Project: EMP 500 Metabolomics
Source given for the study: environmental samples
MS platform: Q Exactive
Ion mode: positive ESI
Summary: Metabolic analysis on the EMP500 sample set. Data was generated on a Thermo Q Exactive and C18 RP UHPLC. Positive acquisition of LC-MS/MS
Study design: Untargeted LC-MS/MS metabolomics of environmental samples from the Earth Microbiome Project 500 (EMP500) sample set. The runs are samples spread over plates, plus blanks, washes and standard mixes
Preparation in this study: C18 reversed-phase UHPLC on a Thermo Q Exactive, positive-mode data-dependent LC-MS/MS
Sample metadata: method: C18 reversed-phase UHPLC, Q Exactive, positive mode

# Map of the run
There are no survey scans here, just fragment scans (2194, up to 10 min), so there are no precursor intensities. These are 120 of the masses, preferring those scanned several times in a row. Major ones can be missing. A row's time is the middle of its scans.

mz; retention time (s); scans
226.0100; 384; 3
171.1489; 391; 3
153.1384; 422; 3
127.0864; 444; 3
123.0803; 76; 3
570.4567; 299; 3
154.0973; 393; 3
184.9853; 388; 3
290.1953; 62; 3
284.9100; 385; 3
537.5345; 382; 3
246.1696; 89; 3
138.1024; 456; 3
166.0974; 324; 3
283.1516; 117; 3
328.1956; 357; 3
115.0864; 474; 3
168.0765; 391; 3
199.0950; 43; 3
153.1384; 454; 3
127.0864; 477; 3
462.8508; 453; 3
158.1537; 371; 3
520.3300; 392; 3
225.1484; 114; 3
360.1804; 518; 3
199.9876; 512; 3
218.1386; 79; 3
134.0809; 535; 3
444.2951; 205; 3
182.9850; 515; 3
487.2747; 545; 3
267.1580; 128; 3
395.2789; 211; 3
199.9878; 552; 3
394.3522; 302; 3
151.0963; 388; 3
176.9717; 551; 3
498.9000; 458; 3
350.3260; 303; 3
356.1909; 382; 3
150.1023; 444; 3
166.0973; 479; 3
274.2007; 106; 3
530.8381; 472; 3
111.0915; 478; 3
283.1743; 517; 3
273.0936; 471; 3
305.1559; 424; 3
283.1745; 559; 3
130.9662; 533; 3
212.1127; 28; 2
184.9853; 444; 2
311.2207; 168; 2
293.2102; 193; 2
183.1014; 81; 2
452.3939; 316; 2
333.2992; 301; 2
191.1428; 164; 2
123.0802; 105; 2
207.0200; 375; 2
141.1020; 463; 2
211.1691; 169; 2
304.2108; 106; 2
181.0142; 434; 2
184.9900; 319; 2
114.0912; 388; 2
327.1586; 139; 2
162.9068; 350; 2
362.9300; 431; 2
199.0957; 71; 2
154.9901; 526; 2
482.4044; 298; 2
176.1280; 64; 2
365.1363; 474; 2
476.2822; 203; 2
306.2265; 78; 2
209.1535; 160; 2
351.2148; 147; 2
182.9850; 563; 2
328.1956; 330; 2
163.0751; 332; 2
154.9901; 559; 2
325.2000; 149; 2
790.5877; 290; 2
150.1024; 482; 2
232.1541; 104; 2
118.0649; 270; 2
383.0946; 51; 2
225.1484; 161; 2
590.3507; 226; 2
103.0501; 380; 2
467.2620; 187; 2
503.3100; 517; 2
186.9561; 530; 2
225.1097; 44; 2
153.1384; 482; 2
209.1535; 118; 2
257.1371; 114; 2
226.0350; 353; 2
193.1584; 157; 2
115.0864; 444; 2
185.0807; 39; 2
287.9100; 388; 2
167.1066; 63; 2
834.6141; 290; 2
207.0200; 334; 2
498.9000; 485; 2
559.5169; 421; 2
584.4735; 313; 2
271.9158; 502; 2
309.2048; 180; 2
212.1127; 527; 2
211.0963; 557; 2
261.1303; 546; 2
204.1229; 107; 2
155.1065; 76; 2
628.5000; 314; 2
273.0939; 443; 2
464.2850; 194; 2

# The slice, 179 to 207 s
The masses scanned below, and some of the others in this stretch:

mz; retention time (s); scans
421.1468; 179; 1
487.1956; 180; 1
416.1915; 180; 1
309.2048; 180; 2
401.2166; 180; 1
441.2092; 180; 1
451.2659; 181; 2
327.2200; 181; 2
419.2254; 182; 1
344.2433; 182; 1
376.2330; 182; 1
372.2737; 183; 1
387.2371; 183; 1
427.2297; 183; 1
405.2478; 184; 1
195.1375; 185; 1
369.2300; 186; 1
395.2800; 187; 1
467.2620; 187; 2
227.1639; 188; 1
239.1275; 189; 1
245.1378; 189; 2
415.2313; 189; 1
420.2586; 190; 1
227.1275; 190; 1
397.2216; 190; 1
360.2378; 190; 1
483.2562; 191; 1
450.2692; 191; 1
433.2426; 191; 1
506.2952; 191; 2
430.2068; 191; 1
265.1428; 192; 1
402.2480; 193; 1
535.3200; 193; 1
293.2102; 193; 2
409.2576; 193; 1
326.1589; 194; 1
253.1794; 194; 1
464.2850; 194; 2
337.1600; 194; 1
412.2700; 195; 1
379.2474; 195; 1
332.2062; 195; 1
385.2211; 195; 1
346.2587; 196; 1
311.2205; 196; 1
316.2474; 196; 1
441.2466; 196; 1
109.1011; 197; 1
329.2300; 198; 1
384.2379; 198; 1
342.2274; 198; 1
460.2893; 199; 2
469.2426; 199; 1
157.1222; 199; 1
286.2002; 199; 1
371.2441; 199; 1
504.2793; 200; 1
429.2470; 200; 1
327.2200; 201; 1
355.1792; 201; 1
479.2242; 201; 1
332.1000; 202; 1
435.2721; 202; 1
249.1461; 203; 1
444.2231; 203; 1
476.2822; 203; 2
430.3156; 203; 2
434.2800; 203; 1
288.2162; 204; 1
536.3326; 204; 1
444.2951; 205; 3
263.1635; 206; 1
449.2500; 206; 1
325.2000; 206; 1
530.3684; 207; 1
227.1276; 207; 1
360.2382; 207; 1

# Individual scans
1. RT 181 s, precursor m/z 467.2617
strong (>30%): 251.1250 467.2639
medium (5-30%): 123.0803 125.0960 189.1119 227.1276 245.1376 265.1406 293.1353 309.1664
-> Ion formula probably C23H40NaO8+. This spectrum alone may not be enough to confirm it.
Peak assignments:
  m/z 123.0803 C8H11O+
  m/z 125.0960 C8H13O+
  m/z 189.1119 C9H17O4+
  m/z 227.1276 C12H19O4+
  m/z 245.1376 C12H21O5+
  m/z 251.1250 C12H20NaO4+
  m/z 265.1406 C13H22NaO4+
  m/z 293.1353 C14H22NaO5+ loss of C9H18O3
  m/z 309.1664 C15H26NaO5+ loss of C8H14O3
  m/z 467.2639 C23H40NaO8+ (precursor)

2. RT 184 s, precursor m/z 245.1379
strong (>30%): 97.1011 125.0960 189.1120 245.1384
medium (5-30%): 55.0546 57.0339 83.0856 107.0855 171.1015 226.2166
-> Composition C12H21O5+; not identified further.
Peak assignments:
  m/z 55.0546 C4H7+ loss of C8H14O5
  m/z 57.0339 C3H5O+ loss of C9H16O4
  m/z 83.0856 C6H11+ loss of C6H10O5
  m/z 97.1011 C7H13+ loss of C5H8O5
  m/z 107.0855 C8H11+ loss of C4H10O5
  m/z 125.0960 C8H13O+ loss of C4H8O4
  m/z 171.1015 C9H15O3+ loss of C3H6O2
  m/z 189.1120 C9H17O4+ loss of C3H4O
  m/z 245.1384 C12H21O5+ (precursor)

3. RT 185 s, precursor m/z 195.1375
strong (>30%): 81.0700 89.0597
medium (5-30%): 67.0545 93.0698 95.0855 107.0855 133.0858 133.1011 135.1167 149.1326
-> Composition C12H19O2+; not identified further.
Peak assignments:
  m/z 67.0545 C5H7+ loss of C7H12O2
  m/z 81.0700 C6H9+ loss of C6H10O2
  m/z 93.0698 C7H9+ loss of C5H10O2
  m/z 95.0855 C7H11+ loss of C5H8O2
  m/z 107.0855 C8H11+ loss of C4H8O2
  m/z 133.1011 C10H13+ loss of C2H6O2
  m/z 135.1167 C10H15+ loss of C2H4O2
  m/z 149.1326 C11H17+ loss of CH2O2

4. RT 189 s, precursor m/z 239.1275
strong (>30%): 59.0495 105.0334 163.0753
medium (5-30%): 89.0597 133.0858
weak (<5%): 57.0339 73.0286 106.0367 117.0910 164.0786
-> C13H19O4+; most likely C13H18O4 as [M+H]+. No structure assigned.
Structure candidates for C13H18O4 [M+H]+, most likely first:
  2-[2-(2-methoxyethoxy)ethoxy]-1-phenylethanone, COCCOCCOCC(=O)c1ccccc1 0.14
  1-(2-hydroxypropoxy)propan-2-yl benzoate, CC(O)COCC(C)OC(=O)c1ccccc1 0.09
  something else 0.77
Peak assignments:
  m/z 57.0339 C3H5O+ loss of C10H14O3
  m/z 59.0495 C3H7O+ loss of C10H12O3
  m/z 89.0597 C4H9O2+ loss of C9H10O2
  m/z 105.0334 C7H5O+ loss of C6H14O3
  m/z 133.0858 C6H13O3+ loss of C7H6O
  m/z 163.0753 C10H11O2+ loss of C3H8O2

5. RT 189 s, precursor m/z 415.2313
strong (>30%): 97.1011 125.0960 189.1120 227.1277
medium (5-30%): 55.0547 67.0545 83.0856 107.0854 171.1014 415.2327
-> Composition C21H35O8+; not identified further.
Peak assignments:
  m/z 55.0547 C4H7+
  m/z 67.0545 C5H7+
  m/z 83.0856 C6H11+
  m/z 97.1011 C7H13+
  m/z 107.0854 C8H11+
  m/z 125.0960 C8H13O+
  m/z 171.1014 C9H15O3+
  m/z 189.1120 C9H17O4+
  m/z 227.1277 C12H19O4+ loss of C9H16O4
  m/z 415.2327 C21H35O8+ (precursor)

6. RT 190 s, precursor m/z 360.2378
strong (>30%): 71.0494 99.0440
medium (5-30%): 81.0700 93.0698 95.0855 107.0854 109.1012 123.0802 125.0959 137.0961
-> C18H34NO6+; most likely C18H30O6 as [M+NH4]+. No structure assigned.
Peak assignments:
  m/z 71.0494 C4H7O+
  m/z 81.0700 C6H9+
  m/z 93.0698 C7H9+
  m/z 95.0855 C7H11+
  m/z 99.0440 C5H7O2+
  m/z 107.0854 C8H11+
  m/z 109.1012 C8H13+
  m/z 123.0802 C8H11O+
  m/z 125.0959 C8H13O+
  m/z 137.0961 C9H13O+

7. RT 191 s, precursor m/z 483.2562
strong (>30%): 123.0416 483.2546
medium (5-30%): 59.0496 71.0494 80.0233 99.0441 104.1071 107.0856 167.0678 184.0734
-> Ion formula probably C23H40NaO9+.
Peak assignments:
  m/z 59.0496 C3H7O+
  m/z 71.0494 C4H7O+
  m/z 99.0441 C5H7O2+
  m/z 107.0856 C8H11+
  m/z 123.0416 C5H8NaO2+
  m/z 167.0678 C7H12NaO3+
  m/z 483.2546 C23H40NaO9+ (precursor)

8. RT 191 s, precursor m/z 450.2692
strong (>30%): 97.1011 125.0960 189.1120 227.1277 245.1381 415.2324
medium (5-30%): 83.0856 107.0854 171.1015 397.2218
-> Ion formula probably C21H40NO9+.
Peak assignments:
  m/z 83.0856 C6H11+
  m/z 97.1011 C7H13+
  m/z 107.0854 C8H11+
  m/z 125.0960 C8H13O+
  m/z 171.1015 C9H15O3+
  m/z 189.1120 C9H17O4+
  m/z 227.1277 C12H19O4+
  m/z 245.1381 C12H21O5+
  m/z 397.2218 C21H33O7+ loss of 2 H2O + NH3
  m/z 415.2324 C21H35O8+ loss of H2O + NH3

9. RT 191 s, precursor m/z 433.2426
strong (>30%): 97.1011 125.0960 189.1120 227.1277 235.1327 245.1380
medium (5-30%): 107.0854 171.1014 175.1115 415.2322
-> Ion formula probably C21H37O9+.
Peak assignments:
  m/z 97.1011 C7H13+
  m/z 107.0854 C8H11+
  m/z 125.0960 C8H13O+
  m/z 171.1014 C9H15O3+
  m/z 175.1115 C12H15O+
  m/z 189.1120 C9H17O4+
  m/z 227.1277 C12H19O4+
  m/z 235.1327 C14H19O3+
  m/z 245.1380 C12H21O5+ loss of C9H16O4
  m/z 415.2322 C21H35O8+ loss of H2O

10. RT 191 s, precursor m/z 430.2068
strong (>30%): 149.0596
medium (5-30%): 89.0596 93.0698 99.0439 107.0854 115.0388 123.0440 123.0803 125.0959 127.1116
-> C20H32NO9+; most likely C20H28O9 as [M+NH4]+. No structure assigned. Likely class: Benzene and substituted derivatives.
Structure candidates for C20H28O9 [M+NH4]+, most likely first:
  O=C(CCCC(=O)OCCOCCOC(=O)c1ccccc1)OCCOCCO (in silico) 0.13
  something else 0.87
Peak assignments:
  m/z 89.0596 C4H9O2+
  m/z 93.0698 C7H9+
  m/z 99.0439 C5H7O2+
  m/z 107.0854 C8H11+
  m/z 115.0388 C5H7O3+
  m/z 123.0440 C7H7O2+
  m/z 123.0803 C8H11O+
  m/z 125.0959 C8H13O+
  m/z 127.1116 C8H15O+
  m/z 149.0596 C9H9O2+

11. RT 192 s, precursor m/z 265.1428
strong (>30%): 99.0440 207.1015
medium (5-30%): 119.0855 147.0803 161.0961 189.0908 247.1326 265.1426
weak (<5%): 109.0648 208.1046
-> Composition C15H21O4+; not identified further.
Peak assignments:
  m/z 99.0440 C5H7O2+ loss of C10H14O2
  m/z 109.0648 C7H9O+ loss of C8H12O3
  m/z 119.0855 C9H11+ loss of C6H10O4
  m/z 147.0803 C10H11O+ loss of C5H10O3
  m/z 161.0961 C11H13O+ loss of C4H8O3
  m/z 189.0908 C12H13O2+ loss of C3H8O2
  m/z 207.1015 C12H15O3+ loss of C3H6O
  m/z 247.1326 C15H19O3+ loss of H2O
  m/z 265.1426 C15H21O4+ (precursor)

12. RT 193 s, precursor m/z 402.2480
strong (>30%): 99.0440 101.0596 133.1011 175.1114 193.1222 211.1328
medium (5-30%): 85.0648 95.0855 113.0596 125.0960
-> C20H36NO7+; most likely C20H32O7 as [M+NH4]+. No structure assigned.
Peak assignments:
  m/z 85.0648 C5H9O+
  m/z 95.0855 C7H11+
  m/z 99.0440 C5H7O2+
  m/z 101.0596 C5H9O2+
  m/z 113.0596 C6H9O2+
  m/z 125.0960 C8H13O+
  m/z 133.1011 C10H13+
  m/z 175.1114 C12H15O+
  m/z 193.1222 C12H17O2+
  m/z 211.1328 C12H19O3+ loss of C8H17NO4

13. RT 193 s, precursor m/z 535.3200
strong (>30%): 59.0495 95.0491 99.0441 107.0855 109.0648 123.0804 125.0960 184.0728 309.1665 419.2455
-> By mass alone: 125.0960 C8H13O+, 123.0804 C8H11O+, 109.0648 C7H9O+, 107.0855 C8H11+, 99.0441 C5H7O2+, 95.0491 C6H7O+, 59.0495 C3H7O+.

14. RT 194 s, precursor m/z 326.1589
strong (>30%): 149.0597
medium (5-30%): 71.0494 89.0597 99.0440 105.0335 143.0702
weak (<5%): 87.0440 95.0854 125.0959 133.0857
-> C16H24NO6+; most likely C16H20O6 as [M+NH4]+. No structure assigned. Likely class: Benzene and substituted derivatives.
Structure candidates for C16H20O6 [M+NH4]+, most likely first:
  CC(=O)CCC(=O)OCCOCCOC(=O)c1ccccc1 (in silico) 0.20
  something else 0.80
Peak assignments:
  m/z 71.0494 C4H7O+
  m/z 89.0597 C4H9O2+
  m/z 99.0440 C5H7O2+
  m/z 105.0335 C7H5O+
  m/z 125.0959 C8H13O+
  m/z 133.0857 C6H13O3+ loss of C10H11NO3
  m/z 143.0702 C7H11O3+ loss of C9H13NO3
  m/z 149.0597 C9H9O2+ loss of C7H15NO4

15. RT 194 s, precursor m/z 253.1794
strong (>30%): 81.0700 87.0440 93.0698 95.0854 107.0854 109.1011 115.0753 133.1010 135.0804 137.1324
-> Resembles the [M+H]+ spectrum of b-Caryophyllene oxide (C=C1CCC2OC2(C)CCC2C1CC2(C)C, m/z 221.1900); the precursor differs by +O2. So [M+H]+ of C15H24O3. Treat the relationship as a lead only.
Peak assignments:
  m/z 81.0700 C6H9+ loss of C9H16O3
  m/z 87.0440 C4H7O2+ loss of C11H18O
  m/z 93.0698 C7H9+ loss of C8H16O3
  m/z 95.0854 C7H11+ loss of C8H14O3
  m/z 107.0854 C8H11+ loss of C7H14O3
  m/z 109.1011 C8H13+ loss of C7H12O3
  m/z 115.0753 C6H11O2+ loss of C9H14O
  m/z 133.1010 C10H13+ loss of C5H12O3
  m/z 137.1324 C10H17+ loss of C5H8O3

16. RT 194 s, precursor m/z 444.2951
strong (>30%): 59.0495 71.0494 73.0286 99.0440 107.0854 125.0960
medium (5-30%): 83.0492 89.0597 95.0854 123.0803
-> C23H42NO7+; most likely C23H38O7 as [M+NH4]+. No structure assigned.
Peak assignments:
  m/z 59.0495 C3H7O+
  m/z 71.0494 C4H7O+
  m/z 73.0286 C3H5O2+
  m/z 83.0492 C5H7O+
  m/z 89.0597 C4H9O2+
  m/z 95.0854 C7H11+
  m/z 99.0440 C5H7O2+
  m/z 107.0854 C8H11+
  m/z 123.0803 C8H11O+
  m/z 125.0960 C8H13O+

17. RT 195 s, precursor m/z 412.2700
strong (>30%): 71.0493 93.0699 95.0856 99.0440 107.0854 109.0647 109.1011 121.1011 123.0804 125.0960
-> Ion formula probably C22H38NO6+. This ion alone may not settle the call.
Peak assignments:
  m/z 71.0493 C4H7O+
  m/z 93.0699 C7H9+
  m/z 95.0856 C7H11+
  m/z 99.0440 C5H7O2+
  m/z 107.0854 C8H11+
  m/z 109.0647 C7H9O+
  m/z 109.1011 C8H13+
  m/z 121.1011 C9H13+
  m/z 123.0804 C8H11O+
  m/z 125.0960 C8H13O+

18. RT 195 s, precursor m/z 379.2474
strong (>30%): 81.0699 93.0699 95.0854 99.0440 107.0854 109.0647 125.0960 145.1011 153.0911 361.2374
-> Composition C22H35O5+; not identified further.
Peak assignments:
  m/z 81.0699 C6H9+
  m/z 93.0699 C7H9+
  m/z 95.0854 C7H11+
  m/z 99.0440 C5H7O2+
  m/z 107.0854 C8H11+
  m/z 109.0647 C7H9O+
  m/z 125.0960 C8H13O+
  m/z 145.1011 C11H13+
  m/z 153.0911 C9H13O2+
  m/z 361.2374 C22H33O4+ loss of H2O

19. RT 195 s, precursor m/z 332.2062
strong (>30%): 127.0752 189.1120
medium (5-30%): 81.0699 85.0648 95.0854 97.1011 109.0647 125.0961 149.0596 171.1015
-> C16H30NO6+; most likely C16H26O6 as [M+NH4]+. No structure assigned.
Peak assignments:
  m/z 81.0699 C6H9+
  m/z 85.0648 C5H9O+
  m/z 95.0854 C7H11+
  m/z 97.1011 C7H13+
  m/z 109.0647 C7H9O+
  m/z 125.0961 C8H13O+
  m/z 127.0752 C7H11O2+
  m/z 149.0596 C9H9O2+
  m/z 171.1015 C9H15O3+ loss of C7H15NO3
  m/z 189.1120 C9H17O4+ loss of C7H13NO2

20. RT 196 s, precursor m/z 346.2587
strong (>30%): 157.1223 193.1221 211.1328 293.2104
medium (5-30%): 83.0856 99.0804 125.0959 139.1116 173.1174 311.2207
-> C18H36NO5+; most likely C18H32O5 as [M+NH4]+. No structure assigned.
Peak assignments:
  m/z 83.0856 C6H11+
  m/z 99.0804 C6H11O+
  m/z 125.0959 C8H13O+
  m/z 139.1116 C9H15O+
  m/z 157.1223 C9H17O2+ loss of C9H19NO3
  m/z 173.1174 C9H17O3+ loss of C9H19NO2
  m/z 293.2104 C18H29O3+ loss of 2 H2O + NH3
  m/z 311.2207 C18H31O4+ loss of H2O + NH3

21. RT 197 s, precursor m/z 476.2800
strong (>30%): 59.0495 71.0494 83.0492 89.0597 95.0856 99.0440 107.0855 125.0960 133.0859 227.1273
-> By mass alone: 133.0859 C6H13O3+, 125.0960 C8H13O+, 107.0855 C8H11+, 99.0440 C5H7O2+, 95.0856 C7H11+, 89.0597 C4H9O2+, 83.0492 C5H7O+, 71.0494 C4H7O+, 59.0495 C3H7O+. Commonly read as 133.0859 (polyethylene glycol unit), 89.0597 (polyethylene glycol unit), though other structures fit.

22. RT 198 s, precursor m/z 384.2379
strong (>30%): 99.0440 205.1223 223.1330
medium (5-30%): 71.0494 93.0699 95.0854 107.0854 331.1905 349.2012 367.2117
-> C20H34NO6+; most likely C20H30O6 as [M+NH4]+. No structure assigned.
Peak assignments:
  m/z 71.0494 C4H7O+
  m/z 93.0699 C7H9+
  m/z 95.0854 C7H11+
  m/z 99.0440 C5H7O2+
  m/z 107.0854 C8H11+
  m/z 205.1223 C13H17O2+ loss of C7H17NO4
  m/z 223.1330 C13H19O3+ loss of C7H15NO3
  m/z 331.1905 C20H27O4+ loss of 2 H2O + NH3
  m/z 349.2012 C20H29O5+ loss of H2O + NH3
  m/z 367.2117 C20H31O6+ loss of NH3

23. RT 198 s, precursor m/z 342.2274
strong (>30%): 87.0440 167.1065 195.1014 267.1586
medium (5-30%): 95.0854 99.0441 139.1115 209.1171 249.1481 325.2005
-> Composition C18H32NO5+; not identified further.
Peak assignments:
  m/z 87.0440 C4H7O2+
  m/z 95.0854 C7H11+
  m/z 99.0441 C5H7O2+
  m/z 139.1115 C9H15O+
  m/z 167.1065 C10H15O2+ loss of C8H17NO3
  m/z 195.1014 C11H15O3+ loss of C7H17NO2
  m/z 209.1171 C12H17O3+ loss of C6H15NO2
  m/z 249.1481 C15H21O3+
  m/z 267.1586 C15H23O4+ loss of C3H9NO
  m/z 325.2005 C18H29O5+ loss of NH3

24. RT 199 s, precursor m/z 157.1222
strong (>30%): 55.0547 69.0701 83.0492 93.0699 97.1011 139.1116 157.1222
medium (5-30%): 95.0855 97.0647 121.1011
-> Composition C9H17O2+; not identified further. Likely class: Lactones.
Peak assignments:
  m/z 55.0547 C4H7+ loss of C5H10O2
  m/z 69.0701 C5H9+ loss of C4H8O2
  m/z 83.0492 C5H7O+ loss of C4H10O
  m/z 93.0699 C7H9+
  m/z 95.0855 C7H11+ loss of C2H6O2
  m/z 97.0647 C6H9O+ loss of C3H8O
  m/z 97.1011 C7H13+ loss of C2H4O2
  m/z 121.1011 C9H13+ loss of 2 H2O
  m/z 139.1116 C9H15O+ loss of H2O
  m/z 157.1222 C9H17O2+ (precursor)

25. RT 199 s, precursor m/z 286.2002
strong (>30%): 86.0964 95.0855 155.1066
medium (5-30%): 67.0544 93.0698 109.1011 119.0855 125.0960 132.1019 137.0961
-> Composition C15H28NO4+; not identified further. Likely class: Carboxylic acids and derivatives.
Peak assignments:
  m/z 67.0544 C5H7+
  m/z 86.0964 C5H12N+
  m/z 93.0698 C7H9+ loss of C8H19NO4
  m/z 95.0855 C7H11+ loss of C8H17NO4
  m/z 109.1011 C8H13+ loss of C7H15NO4
  m/z 119.0855 C9H11+
  m/z 125.0960 C8H13O+ loss of C7H15NO3
  m/z 132.1019 C6H14NO2+ loss of C9H14O2
  m/z 137.0961 C9H13O+ loss of C6H15NO3
  m/z 155.1066 C9H15O2+ loss of C6H13NO2

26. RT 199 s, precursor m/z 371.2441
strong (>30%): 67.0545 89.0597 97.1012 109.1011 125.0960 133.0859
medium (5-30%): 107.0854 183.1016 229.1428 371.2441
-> Ion formula probably C20H35O6+.
Peak assignments:
  m/z 67.0545 C5H7+
  m/z 89.0597 C4H9O2+
  m/z 97.1012 C7H13+
  m/z 107.0854 C8H11+
  m/z 109.1011 C8H13+
  m/z 125.0960 C8H13O+
  m/z 133.0859 C6H13O3+
  m/z 183.1016 C10H15O3+ loss of C10H20O3
  m/z 229.1428 C12H21O4+ loss of C8H14O2
  m/z 371.2441 C20H35O6+ (precursor)

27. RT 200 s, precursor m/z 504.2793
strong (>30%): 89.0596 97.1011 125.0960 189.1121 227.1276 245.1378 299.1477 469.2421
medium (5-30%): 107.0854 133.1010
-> Candidate ion formulas, none certain: C24H42NO10+ 0.81. The first would be C24H38O10 as [M+NH4]+. If C24H42NO10+: assigned product ions: 469.2421 C24H37O9+, 299.1477 C15H23O6+, 245.1378 C12H21O5+, 227.1276 C12H19O4+, 189.1121 C9H17O4+, 133.1010 C10H13+, 125.0960 C8H13O+, 107.0854 C8H11+, 97.1011 C7H13+, 89.0596 C4H9O2+. Losses from the precursor: H2O + NH3 to 469.2421.

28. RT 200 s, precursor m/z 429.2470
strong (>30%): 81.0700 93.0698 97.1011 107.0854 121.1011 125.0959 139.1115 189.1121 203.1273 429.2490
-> Composition C22H37O8+; not identified further.
Peak assignments:
  m/z 81.0700 C6H9+
  m/z 93.0698 C7H9+
  m/z 97.1011 C7H13+
  m/z 107.0854 C8H11+
  m/z 121.1011 C9H13+
  m/z 125.0959 C8H13O+
  m/z 139.1115 C9H15O+
  m/z 189.1121 C9H17O4+
  m/z 203.1273 C10H19O4+
  m/z 429.2490 C22H37O8+ (precursor)

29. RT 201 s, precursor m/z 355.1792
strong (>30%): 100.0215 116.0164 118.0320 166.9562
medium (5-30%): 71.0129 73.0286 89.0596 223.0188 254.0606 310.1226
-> Losses from the precursor: C2H7N to 310.1226. By mass alone: 89.0596 C4H9O2+, 73.0286 C3H5O2+, 71.0129 C3H3O2+.

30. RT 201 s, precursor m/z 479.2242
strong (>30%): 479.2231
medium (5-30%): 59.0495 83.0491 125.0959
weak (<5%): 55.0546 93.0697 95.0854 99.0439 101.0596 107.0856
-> C23H36NaO9+; most likely C23H36O9 as [M+Na]+. No structure assigned. This scan alone may not settle the call.
Peak assignments:
  m/z 55.0546 C4H7+
  m/z 59.0495 C3H7O+
  m/z 83.0491 C5H7O+
  m/z 93.0697 C7H9+
  m/z 95.0854 C7H11+
  m/z 99.0439 C5H7O2+
  m/z 101.0596 C5H9O2+
  m/z 107.0856 C8H11+
  m/z 125.0959 C8H13O+
  m/z 479.2231 C23H36NaO9+ (precursor)

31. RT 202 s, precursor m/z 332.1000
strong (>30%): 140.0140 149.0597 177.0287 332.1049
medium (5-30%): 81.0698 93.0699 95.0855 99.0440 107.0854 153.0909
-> Candidate ion formulas, none certain: C13H19ClN3O5+ 0.09. By mass alone: 107.0854 C8H11+, 99.0440 C5H7O2+, 95.0855 C7H11+, 93.0699 C7H9+, 81.0698 C6H9+.

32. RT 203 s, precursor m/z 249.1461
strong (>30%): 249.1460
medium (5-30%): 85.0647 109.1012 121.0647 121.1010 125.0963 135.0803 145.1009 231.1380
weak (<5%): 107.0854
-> C13H22NaO3+; most likely C13H22O3 as [M+Na]+. No structure assigned. This ion alone may not settle the call.
Peak assignments:
  m/z 85.0647 C5H9O+ loss of C8H13NaO2
  m/z 107.0854 C8H11+ loss of C5H11NaO3
  m/z 109.1012 C8H13+ loss of C5H9NaO3
  m/z 121.0647 C8H9O+
  m/z 121.1010 C9H13+ loss of C4H9NaO3
  m/z 125.0963 C8H13O+ loss of C5H9NaO2
  m/z 135.0803 C9H11O+
  m/z 145.1009 C11H13+
  m/z 249.1460 C13H22NaO3+ (precursor)

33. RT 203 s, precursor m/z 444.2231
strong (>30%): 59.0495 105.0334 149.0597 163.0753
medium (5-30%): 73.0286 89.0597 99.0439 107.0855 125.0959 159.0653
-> C21H34NO9+; most likely C21H30O9 as [M+NH4]+. No structure assigned. Likely class: Benzene and substituted derivatives.
Peak assignments:
  m/z 59.0495 C3H7O+
  m/z 73.0286 C3H5O2+
  m/z 89.0597 C4H9O2+
  m/z 99.0439 C5H7O2+
  m/z 105.0334 C7H5O+
  m/z 107.0855 C8H11+
  m/z 125.0959 C8H13O+
  m/z 149.0597 C9H9O2+
  m/z 159.0653 C7H11O4+
  m/z 163.0753 C10H11O2+

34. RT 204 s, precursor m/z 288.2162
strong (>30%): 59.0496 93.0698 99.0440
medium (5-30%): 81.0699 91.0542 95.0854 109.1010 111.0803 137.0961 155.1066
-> Composition C15H30NO4+; not identified further.
Peak assignments:
  m/z 59.0496 C3H7O+
  m/z 81.0699 C6H9+
  m/z 91.0542 C7H7+
  m/z 93.0698 C7H9+
  m/z 95.0854 C7H11+ loss of C8H19NO4
  m/z 99.0440 C5H7O2+ loss of C10H23NO2
  m/z 109.1010 C8H13+ loss of C7H17NO4
  m/z 111.0803 C7H11O+ loss of C8H19NO3
  m/z 137.0961 C9H13O+
  m/z 155.1066 C9H15O2+ loss of C6H15NO2

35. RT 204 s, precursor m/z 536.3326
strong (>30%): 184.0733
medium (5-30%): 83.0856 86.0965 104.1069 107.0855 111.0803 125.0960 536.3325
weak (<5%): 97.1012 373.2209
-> Tentatively the lipid LPC 18:2;O (C26H50NO8P, [M+H]+).
Peak assignments:
  m/z 83.0856 C6H11+
  m/z 86.0965 C5H12N+
  m/z 97.1012 C7H13+
  m/z 104.1069 C5H14NO+
  m/z 107.0855 C8H11+
  m/z 111.0803 C7H11O+
  m/z 125.0960 C8H13O+
  m/z 184.0733 C5H15NO4P+
  m/z 536.3325 C26H51NO8P+ (precursor)

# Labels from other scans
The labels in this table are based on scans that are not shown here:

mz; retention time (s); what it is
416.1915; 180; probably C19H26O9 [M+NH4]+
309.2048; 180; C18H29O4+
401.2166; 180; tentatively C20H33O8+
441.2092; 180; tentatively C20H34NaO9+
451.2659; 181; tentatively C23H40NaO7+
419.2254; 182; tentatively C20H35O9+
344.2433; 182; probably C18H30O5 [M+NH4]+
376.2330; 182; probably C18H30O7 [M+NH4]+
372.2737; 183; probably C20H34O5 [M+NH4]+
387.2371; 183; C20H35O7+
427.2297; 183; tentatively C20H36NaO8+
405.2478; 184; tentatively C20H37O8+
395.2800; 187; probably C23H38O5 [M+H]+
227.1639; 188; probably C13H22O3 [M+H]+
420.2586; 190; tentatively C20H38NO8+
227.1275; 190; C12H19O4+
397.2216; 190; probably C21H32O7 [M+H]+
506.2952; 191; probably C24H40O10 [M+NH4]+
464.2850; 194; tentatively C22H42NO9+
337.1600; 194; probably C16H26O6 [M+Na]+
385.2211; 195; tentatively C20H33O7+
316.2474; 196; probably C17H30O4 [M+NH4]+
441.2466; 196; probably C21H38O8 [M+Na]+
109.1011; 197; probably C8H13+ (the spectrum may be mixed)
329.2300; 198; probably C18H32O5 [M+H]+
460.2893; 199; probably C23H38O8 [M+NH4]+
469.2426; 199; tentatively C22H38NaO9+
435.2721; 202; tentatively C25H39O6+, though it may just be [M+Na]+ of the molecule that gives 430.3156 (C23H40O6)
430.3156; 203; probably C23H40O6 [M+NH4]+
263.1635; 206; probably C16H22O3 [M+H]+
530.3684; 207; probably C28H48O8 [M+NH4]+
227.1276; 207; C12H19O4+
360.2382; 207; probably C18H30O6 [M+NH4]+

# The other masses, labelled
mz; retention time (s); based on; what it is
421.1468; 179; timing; probably [M+Na]+ of the molecule that gives 416.1915 (C19H26O9)
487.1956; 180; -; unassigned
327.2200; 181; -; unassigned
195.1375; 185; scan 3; C12H19O2+
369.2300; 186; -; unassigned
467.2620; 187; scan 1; tentatively C23H40NaO8+
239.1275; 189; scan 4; probably C13H18O4 [M+H]+
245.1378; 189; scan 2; C12H21O5+
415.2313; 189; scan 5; C21H35O8+
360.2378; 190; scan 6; probably C18H30O6 [M+NH4]+
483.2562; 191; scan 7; tentatively C23H40NaO9+
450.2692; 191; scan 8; tentatively C21H40NO9+
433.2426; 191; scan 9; tentatively C21H37O9+
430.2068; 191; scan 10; probably C20H28O9 [M+NH4]+
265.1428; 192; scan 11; C15H21O4+
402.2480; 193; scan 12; probably C20H32O7 [M+NH4]+
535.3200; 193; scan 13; unassigned
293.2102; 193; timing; probably [M+H-2H2O]+ of the molecule that gives 346.2587 (C18H32O5)
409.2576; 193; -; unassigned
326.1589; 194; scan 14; probably C16H20O6 [M+NH4]+
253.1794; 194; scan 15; probably C15H24O3 [M+H]+
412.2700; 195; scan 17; tentatively C22H38NO6+
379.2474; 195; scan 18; C22H35O5+
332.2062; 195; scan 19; probably C16H26O6 [M+NH4]+
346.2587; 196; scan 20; probably C18H32O5 [M+NH4]+
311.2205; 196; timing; probably [M+H-H2O]+ of the molecule that gives 346.2587 (C18H32O5)
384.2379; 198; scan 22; probably C20H30O6 [M+NH4]+
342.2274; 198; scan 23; C18H32NO5+
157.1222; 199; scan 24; C9H17O2+
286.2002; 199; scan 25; C15H28NO4+
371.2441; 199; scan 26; tentatively C20H35O6+
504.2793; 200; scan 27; unassigned
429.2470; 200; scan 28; C22H37O8+
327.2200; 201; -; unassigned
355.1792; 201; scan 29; unassigned
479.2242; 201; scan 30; probably C23H36O9 [M+Na]+
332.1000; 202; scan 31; unassigned
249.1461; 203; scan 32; probably C13H22O3 [M+Na]+
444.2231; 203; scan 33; probably C21H30O9 [M+NH4]+
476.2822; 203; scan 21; unassigned
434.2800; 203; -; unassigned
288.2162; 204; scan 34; C15H30NO4+
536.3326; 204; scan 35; tentatively LPC 18:2;O, C26H50NO8P [M+H]+
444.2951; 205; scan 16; probably C23H38O7 [M+NH4]+
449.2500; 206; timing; probably [M+Na]+ of the molecule that gives 444.2951 (C23H38O7)
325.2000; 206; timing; probably [M+H-H2O]+ of the molecule that gives 360.2382 (C18H30O6)

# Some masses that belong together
- At 180 s, 2 masses probably come from one molecule, C19H26O9: 416.1915 [M+NH4]+ and 421.1468 [M+Na]+.
- At 196 s, 3 masses probably come from one molecule, C18H32O5: 346.2587 [M+NH4]+, 311.2205 [M+H-H2O]+ and 293.2102 [M+H-2H2O]+.
- At 205 s, 2 masses probably come from one molecule, C23H38O7: 444.2951 [M+NH4]+ and 449.2500 [M+Na]+.
- At 207 s, 2 masses probably come from one molecule, C18H30O6: 360.2382 [M+NH4]+ and 325.2000 [M+H-H2O]+.